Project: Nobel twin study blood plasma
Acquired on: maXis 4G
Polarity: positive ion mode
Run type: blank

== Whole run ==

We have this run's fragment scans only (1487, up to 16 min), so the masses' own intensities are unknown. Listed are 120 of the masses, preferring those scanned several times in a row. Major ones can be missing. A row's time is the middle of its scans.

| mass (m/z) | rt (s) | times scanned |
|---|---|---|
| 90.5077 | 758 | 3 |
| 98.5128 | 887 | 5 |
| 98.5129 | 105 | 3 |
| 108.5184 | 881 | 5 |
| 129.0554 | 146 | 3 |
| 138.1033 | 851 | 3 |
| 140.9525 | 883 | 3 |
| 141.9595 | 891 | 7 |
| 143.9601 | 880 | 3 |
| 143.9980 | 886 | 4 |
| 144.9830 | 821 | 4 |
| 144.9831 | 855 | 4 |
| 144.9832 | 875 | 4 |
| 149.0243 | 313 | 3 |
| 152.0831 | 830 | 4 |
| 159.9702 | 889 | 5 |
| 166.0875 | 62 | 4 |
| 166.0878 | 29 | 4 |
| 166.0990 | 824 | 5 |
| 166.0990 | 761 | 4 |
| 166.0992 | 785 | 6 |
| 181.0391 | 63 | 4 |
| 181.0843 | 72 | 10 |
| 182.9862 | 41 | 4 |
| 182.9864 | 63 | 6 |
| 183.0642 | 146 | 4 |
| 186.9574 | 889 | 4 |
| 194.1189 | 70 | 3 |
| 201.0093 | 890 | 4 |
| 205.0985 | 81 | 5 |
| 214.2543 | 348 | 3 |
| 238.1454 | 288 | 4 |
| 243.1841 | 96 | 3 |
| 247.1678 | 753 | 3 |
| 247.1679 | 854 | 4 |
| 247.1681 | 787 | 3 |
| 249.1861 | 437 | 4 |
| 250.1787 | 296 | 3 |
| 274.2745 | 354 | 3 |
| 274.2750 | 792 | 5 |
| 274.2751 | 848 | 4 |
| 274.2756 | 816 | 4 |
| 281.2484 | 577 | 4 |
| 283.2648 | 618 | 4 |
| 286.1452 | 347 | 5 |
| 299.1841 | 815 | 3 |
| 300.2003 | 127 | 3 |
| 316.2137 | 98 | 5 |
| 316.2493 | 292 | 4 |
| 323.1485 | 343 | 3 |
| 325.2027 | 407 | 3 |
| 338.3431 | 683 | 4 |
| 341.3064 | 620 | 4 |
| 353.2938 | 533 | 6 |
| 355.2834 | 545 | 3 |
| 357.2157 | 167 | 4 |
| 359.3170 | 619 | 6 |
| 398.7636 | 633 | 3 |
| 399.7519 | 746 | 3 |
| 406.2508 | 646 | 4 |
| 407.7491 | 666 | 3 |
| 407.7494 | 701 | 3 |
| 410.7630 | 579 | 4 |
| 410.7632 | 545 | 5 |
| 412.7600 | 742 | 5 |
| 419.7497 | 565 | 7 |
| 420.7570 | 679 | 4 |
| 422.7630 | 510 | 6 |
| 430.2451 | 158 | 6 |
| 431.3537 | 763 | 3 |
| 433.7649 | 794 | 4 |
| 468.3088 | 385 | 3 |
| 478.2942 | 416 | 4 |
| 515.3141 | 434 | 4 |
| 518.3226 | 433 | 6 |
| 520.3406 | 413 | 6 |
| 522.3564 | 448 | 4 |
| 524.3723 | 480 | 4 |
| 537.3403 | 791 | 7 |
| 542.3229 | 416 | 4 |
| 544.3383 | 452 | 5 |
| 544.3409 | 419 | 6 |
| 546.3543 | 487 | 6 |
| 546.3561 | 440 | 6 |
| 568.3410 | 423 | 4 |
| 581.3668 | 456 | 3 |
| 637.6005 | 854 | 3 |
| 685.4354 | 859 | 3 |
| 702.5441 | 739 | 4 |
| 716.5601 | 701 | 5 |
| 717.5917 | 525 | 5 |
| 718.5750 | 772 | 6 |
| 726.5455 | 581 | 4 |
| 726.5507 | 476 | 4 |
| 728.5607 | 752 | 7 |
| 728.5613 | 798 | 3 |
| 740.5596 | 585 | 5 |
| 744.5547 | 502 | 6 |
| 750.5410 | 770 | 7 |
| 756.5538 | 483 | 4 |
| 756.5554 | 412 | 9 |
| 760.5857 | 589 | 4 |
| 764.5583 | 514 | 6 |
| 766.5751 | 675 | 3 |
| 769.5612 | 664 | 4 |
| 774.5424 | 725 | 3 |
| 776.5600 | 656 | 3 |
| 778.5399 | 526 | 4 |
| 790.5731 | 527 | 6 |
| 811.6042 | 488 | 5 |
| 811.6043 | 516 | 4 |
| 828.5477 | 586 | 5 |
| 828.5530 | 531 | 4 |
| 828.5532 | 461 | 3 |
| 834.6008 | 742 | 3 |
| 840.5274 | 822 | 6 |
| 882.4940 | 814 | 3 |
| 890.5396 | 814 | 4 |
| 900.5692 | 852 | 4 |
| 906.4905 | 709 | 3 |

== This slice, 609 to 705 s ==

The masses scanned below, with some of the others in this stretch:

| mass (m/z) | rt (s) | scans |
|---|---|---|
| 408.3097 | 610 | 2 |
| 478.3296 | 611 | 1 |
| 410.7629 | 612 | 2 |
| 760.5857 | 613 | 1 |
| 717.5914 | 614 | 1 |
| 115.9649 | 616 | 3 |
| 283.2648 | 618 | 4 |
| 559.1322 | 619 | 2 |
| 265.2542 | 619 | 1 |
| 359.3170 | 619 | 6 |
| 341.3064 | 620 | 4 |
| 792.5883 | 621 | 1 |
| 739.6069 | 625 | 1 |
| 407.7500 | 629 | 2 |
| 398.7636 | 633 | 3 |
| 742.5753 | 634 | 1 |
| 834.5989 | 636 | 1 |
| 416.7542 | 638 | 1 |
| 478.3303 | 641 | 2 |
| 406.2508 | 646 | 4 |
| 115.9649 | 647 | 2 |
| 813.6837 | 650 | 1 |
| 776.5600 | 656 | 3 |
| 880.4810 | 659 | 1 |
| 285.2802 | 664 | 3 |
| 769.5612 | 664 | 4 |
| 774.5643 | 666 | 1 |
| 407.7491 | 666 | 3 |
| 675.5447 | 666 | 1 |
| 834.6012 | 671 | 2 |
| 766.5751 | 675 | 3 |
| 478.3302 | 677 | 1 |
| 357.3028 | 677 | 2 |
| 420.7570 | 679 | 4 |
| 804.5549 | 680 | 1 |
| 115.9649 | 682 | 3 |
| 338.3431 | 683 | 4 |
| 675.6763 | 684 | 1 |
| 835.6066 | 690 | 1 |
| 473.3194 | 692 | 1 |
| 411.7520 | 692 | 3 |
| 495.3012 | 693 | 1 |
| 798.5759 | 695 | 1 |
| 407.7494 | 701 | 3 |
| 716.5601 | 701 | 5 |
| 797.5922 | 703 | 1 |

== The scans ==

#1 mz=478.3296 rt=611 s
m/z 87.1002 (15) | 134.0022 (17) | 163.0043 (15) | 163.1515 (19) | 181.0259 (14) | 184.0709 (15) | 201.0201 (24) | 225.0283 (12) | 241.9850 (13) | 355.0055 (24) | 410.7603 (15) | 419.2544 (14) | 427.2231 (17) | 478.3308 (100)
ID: Fragments: 419.2544 C21H40O6P+, 181.0259 C5H10O5P+. Best ion formula, uncertain: C24H49NO6P+.

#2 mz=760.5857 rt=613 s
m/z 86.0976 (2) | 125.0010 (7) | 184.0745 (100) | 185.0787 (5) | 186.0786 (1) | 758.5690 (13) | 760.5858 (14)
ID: Level 3: PC 34:1 | C42H82NO8P | [M+H]+.

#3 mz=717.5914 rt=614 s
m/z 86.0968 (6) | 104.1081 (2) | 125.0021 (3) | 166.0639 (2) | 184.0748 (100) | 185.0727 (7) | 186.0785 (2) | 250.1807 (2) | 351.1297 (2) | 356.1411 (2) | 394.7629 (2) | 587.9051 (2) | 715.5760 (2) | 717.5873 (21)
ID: Fragments: 184.0748 C12H10NO+, 86.0968 C5H12N+. sphingomyelin; SM 35:1;O2; C40H81N2O6P; [M+H]+. Only the total of carbons and double bonds is known.

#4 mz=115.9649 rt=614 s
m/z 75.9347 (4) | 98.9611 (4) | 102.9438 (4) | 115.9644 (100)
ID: Likely inorganic or metal-containing ion. This scan alone may not settle the call.

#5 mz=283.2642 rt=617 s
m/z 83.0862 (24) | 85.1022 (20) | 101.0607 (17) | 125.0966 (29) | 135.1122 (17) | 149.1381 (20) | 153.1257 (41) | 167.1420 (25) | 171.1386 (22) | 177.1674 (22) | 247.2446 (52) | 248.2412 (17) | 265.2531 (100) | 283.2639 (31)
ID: Peaks explained: 265.2531 C18H33O+, 167.1420 C11H19O+, 125.0966 C8H13O+. The ion is C18H35O2+.

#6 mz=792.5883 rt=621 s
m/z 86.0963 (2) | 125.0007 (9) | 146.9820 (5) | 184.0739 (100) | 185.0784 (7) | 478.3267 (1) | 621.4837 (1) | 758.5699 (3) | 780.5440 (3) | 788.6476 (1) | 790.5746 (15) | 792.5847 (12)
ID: Assigned product ions: 184.0739 C5H15NO4P+, 125.0007 C2H6O4P+. C46H83NO7P+; most likely C46H82NO7P as [M+H]+. No structure assigned.

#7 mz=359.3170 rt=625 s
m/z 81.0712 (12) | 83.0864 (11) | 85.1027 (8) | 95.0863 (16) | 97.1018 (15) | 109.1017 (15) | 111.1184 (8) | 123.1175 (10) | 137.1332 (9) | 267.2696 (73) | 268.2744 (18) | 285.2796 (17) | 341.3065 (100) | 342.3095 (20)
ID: Level 3: C21H42O4 | [M+H]+ | MG 18:0 or isomer. Branching and the place of the chain on the backbone are not determined.

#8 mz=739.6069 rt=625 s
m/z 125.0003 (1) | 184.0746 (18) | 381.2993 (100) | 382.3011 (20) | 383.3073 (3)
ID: The ion is C42H84NaO8+.

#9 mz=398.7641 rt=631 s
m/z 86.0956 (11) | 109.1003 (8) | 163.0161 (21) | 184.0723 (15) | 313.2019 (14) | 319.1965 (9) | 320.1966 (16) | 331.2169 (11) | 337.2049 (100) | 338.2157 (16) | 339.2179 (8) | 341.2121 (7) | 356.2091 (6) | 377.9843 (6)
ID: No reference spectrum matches. No confident formula. Small ions: 109.1003 C8H13+, 86.0956 C5H12N+.

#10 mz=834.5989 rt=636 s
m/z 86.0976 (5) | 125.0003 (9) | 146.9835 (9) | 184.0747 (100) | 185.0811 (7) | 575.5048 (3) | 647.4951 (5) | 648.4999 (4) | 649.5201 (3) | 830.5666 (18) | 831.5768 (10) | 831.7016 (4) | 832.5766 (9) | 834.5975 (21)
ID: Assigned product ions: 184.0747 C12H10NO+, 146.9835 C4H4O4P+, 125.0003 C2H6O4P+. Probably PC 40:6, C48H84NO8P, as [M+H]+.

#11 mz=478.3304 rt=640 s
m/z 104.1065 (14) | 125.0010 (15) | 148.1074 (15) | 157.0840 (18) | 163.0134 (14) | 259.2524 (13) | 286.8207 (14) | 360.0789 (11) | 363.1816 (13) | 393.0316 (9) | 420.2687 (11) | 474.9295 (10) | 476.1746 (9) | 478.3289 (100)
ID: Best ion formula, uncertain: C24H49NO6P+. This scan alone may not settle the call.

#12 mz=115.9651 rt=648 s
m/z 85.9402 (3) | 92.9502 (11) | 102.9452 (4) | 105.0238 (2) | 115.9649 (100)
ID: Likely inorganic or metal-containing ion.

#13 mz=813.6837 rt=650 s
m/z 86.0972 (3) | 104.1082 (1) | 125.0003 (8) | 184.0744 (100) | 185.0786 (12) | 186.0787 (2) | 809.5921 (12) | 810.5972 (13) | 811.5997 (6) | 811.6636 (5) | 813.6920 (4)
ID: sphingomyelin; SM 42:2;O2; C47H93N2O6P; [M+H]+.

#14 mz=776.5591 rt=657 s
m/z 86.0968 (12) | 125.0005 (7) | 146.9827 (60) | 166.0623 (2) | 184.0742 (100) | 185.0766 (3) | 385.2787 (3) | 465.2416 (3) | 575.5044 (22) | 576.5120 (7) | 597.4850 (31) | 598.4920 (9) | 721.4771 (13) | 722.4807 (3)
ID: Assigned product ions: 575.5044 C37H67O4+, 184.0742 C5H15NO4P+, 86.0968 C5H12N+. Best ion formula, uncertain: C45H79NO7P+.

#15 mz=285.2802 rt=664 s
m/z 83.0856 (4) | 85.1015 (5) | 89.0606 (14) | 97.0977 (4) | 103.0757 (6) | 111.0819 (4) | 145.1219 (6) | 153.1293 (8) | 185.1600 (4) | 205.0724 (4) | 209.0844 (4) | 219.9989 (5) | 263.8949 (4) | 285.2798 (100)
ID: The ion is C18H37O2+. This scan alone may not settle the call.

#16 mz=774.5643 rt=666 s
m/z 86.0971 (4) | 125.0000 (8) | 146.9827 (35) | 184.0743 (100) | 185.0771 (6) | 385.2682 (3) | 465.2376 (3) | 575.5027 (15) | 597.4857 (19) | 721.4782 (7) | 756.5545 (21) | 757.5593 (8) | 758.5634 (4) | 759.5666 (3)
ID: Fragment formulas: 756.5545 C42H79NO8P+, 575.5027 C37H67O4+, 184.0743 C5H15NO4P+. C42H81NO9P+; most likely C42H80NO9P as [M+H]+. No structure assigned. Class: Glycerophospholipids.

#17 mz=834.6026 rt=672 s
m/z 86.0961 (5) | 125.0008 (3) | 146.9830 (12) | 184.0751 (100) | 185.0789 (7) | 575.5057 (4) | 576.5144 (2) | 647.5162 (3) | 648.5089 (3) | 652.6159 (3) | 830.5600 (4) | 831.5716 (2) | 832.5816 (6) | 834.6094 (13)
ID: Lipid PC 40:6 (C48H84NO8P, [M+H]+); chains and positions are not fixed.

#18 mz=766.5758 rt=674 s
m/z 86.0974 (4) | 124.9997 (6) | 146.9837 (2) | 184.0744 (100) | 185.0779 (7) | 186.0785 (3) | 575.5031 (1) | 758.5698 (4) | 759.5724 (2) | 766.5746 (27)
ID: ether phosphatidylcholine; PC O-36:5; C44H80NO7P; [M+H]+.

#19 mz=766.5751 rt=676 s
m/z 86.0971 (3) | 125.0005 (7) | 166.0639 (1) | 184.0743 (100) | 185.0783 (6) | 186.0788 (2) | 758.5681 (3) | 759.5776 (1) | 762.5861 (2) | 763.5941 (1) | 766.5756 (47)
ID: ether phosphatidylcholine; PC O-36:5; C44H80NO7P; [M+H]+. Sum composition; the individual chains are not resolved.

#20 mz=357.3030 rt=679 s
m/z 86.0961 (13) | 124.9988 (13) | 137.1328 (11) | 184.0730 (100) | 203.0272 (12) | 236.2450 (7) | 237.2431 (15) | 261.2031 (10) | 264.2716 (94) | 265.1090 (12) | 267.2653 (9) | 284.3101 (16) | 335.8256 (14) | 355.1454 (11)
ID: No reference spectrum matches. No confident formula. Small ions: 137.1328 C10H17+, 86.0961 C5H12N+.

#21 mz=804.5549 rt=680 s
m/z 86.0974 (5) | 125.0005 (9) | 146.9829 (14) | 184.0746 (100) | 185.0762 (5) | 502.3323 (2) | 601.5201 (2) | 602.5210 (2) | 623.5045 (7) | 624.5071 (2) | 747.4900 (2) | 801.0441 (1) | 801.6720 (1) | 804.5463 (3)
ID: The ion is C46H79NO8P+. This scan alone may not settle the call.

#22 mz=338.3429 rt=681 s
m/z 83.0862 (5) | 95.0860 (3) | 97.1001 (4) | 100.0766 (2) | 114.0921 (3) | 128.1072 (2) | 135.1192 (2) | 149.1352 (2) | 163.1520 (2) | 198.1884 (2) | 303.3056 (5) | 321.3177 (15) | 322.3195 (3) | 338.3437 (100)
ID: The ion is C22H44NO+. This scan alone may not settle the call.

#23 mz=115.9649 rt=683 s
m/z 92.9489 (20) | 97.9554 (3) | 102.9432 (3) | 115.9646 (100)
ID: Likely inorganic or metal-containing ion. This scan alone may not settle the call.

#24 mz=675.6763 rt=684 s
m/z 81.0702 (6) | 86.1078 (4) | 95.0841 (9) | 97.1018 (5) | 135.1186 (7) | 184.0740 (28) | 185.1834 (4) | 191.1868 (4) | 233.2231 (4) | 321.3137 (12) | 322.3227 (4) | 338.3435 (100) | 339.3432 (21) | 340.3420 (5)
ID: Fragment formulas: 338.3435 C22H44NO+, 321.3137 C22H41O+, 97.1018 C7H13+, 81.0702 C6H9+. Best ion formula, uncertain: C44H87N2O2+.

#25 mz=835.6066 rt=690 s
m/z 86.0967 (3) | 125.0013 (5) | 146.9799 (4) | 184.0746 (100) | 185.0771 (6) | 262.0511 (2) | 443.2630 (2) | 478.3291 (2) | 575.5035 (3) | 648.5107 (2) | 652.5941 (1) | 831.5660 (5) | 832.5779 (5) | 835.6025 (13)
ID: Best ion formula, uncertain: C48H85NO8P+. The selected precursor is its M+1 isotope peak.

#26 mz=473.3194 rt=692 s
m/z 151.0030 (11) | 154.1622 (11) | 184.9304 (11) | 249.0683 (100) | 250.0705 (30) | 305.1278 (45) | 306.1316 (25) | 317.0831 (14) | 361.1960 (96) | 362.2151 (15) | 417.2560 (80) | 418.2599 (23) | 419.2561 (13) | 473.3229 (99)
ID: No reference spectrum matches. No confident formula. Mass differences fit C4H8 to 417.2560.

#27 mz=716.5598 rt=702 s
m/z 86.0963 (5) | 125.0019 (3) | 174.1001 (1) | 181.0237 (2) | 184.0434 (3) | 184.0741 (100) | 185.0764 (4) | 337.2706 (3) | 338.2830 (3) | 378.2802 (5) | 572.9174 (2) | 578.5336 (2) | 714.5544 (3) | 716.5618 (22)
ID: Assigned product ions: 378.2802 C26H36NO+, 184.0741 C5H15NO4P+, 86.0963 C5H12N+. [M+H]+ of PC O-32:2, C40H78NO7P (rule-based lipid annotation).

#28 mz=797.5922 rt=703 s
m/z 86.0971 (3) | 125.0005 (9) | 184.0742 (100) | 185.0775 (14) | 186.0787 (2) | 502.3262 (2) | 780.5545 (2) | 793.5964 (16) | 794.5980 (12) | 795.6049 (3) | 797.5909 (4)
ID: Best ion formula, uncertain: C45H83NO8P+.

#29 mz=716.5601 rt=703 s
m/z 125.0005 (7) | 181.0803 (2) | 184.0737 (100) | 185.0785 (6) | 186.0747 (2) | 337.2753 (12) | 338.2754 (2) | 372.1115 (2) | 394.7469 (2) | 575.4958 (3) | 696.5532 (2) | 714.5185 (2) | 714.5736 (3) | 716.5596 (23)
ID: Fragments: 337.2753 C21H37O3+, 184.0737 C5H15NO4P+, 125.0005 C2H6O4P+. ether phosphatidylcholine; PC O-32:2; C40H78NO7P; [M+H]+.

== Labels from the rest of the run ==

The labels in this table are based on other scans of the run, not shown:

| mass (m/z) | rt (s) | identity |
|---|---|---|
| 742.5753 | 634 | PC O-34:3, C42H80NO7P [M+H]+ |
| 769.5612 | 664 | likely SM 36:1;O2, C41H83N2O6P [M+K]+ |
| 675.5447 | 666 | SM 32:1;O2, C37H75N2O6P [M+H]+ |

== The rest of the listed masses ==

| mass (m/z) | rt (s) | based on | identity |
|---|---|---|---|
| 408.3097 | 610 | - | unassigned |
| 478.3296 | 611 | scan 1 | tentatively C24H49NO6P+ |
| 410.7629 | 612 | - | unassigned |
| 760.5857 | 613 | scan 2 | PC 34:1, C42H82NO8P [M+H]+ |
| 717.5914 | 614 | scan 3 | SM 35:1;O2, C40H81N2O6P [M+H]+ |
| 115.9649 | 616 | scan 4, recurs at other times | probably an inorganic or metal-containing ion (perhaps background, or a peak's tail) |
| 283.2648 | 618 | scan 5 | probably C18H35O2+ |
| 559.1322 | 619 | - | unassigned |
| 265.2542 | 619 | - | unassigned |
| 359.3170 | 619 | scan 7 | tentatively MG 18:0 or an isomer, C21H42O4 [M+H]+ |
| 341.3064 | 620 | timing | probably [M+H-H2O]+ of the molecule that gives 359.3170 (tentatively MG 18:0 or an isomer) |
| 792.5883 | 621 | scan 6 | probably C46H82NO7P [M+H]+ |
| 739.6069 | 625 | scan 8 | C42H84NaO8+ |
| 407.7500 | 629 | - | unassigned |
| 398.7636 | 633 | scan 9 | unassigned |
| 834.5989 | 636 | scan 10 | likely PC 40:6, C48H84NO8P [M+H]+ |
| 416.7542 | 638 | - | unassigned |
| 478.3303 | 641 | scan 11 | tentatively C24H49NO6P+ |
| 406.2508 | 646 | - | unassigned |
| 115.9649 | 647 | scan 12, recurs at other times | probably an inorganic or metal-containing ion (perhaps background, or a peak's tail) |
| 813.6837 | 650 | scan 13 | SM 42:2;O2, C47H93N2O6P [M+H]+ |
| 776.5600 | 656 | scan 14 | tentatively C45H79NO7P+ |
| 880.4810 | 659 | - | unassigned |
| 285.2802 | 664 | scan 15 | probably C18H37O2+ |
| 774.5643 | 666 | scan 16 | probably C42H80NO9P [M+H]+ |
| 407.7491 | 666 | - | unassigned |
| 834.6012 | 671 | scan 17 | PC 40:6, C48H84NO8P [M+H]+ |
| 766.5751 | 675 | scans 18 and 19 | PC O-36:5, C44H80NO7P [M+H]+ |
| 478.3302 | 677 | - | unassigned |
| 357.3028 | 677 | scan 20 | unassigned |
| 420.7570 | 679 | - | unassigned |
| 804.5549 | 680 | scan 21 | probably C46H79NO8P+ |
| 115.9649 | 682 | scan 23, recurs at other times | probably an inorganic or metal-containing ion (perhaps background, or a peak's tail) |
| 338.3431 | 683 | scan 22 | probably C22H44NO+ |
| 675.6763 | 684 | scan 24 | tentatively C44H87N2O2+ |
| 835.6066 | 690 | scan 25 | perhaps an isotope peak of C48H85NO8P+ |
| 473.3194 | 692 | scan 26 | unassigned |
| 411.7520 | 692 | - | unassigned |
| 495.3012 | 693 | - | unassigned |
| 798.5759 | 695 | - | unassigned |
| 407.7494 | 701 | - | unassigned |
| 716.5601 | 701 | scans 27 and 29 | PC O-32:2, C40H78NO7P [M+H]+ |
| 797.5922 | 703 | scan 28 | perhaps an isotope peak of C45H83NO8P+ |

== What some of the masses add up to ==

- At 619 s, 2 masses probably come from one molecule, tentatively MG 18:0 or an isomer (C21H42O4): 359.3170 [M+H]+ and 341.3064 [M+H-H2O]+.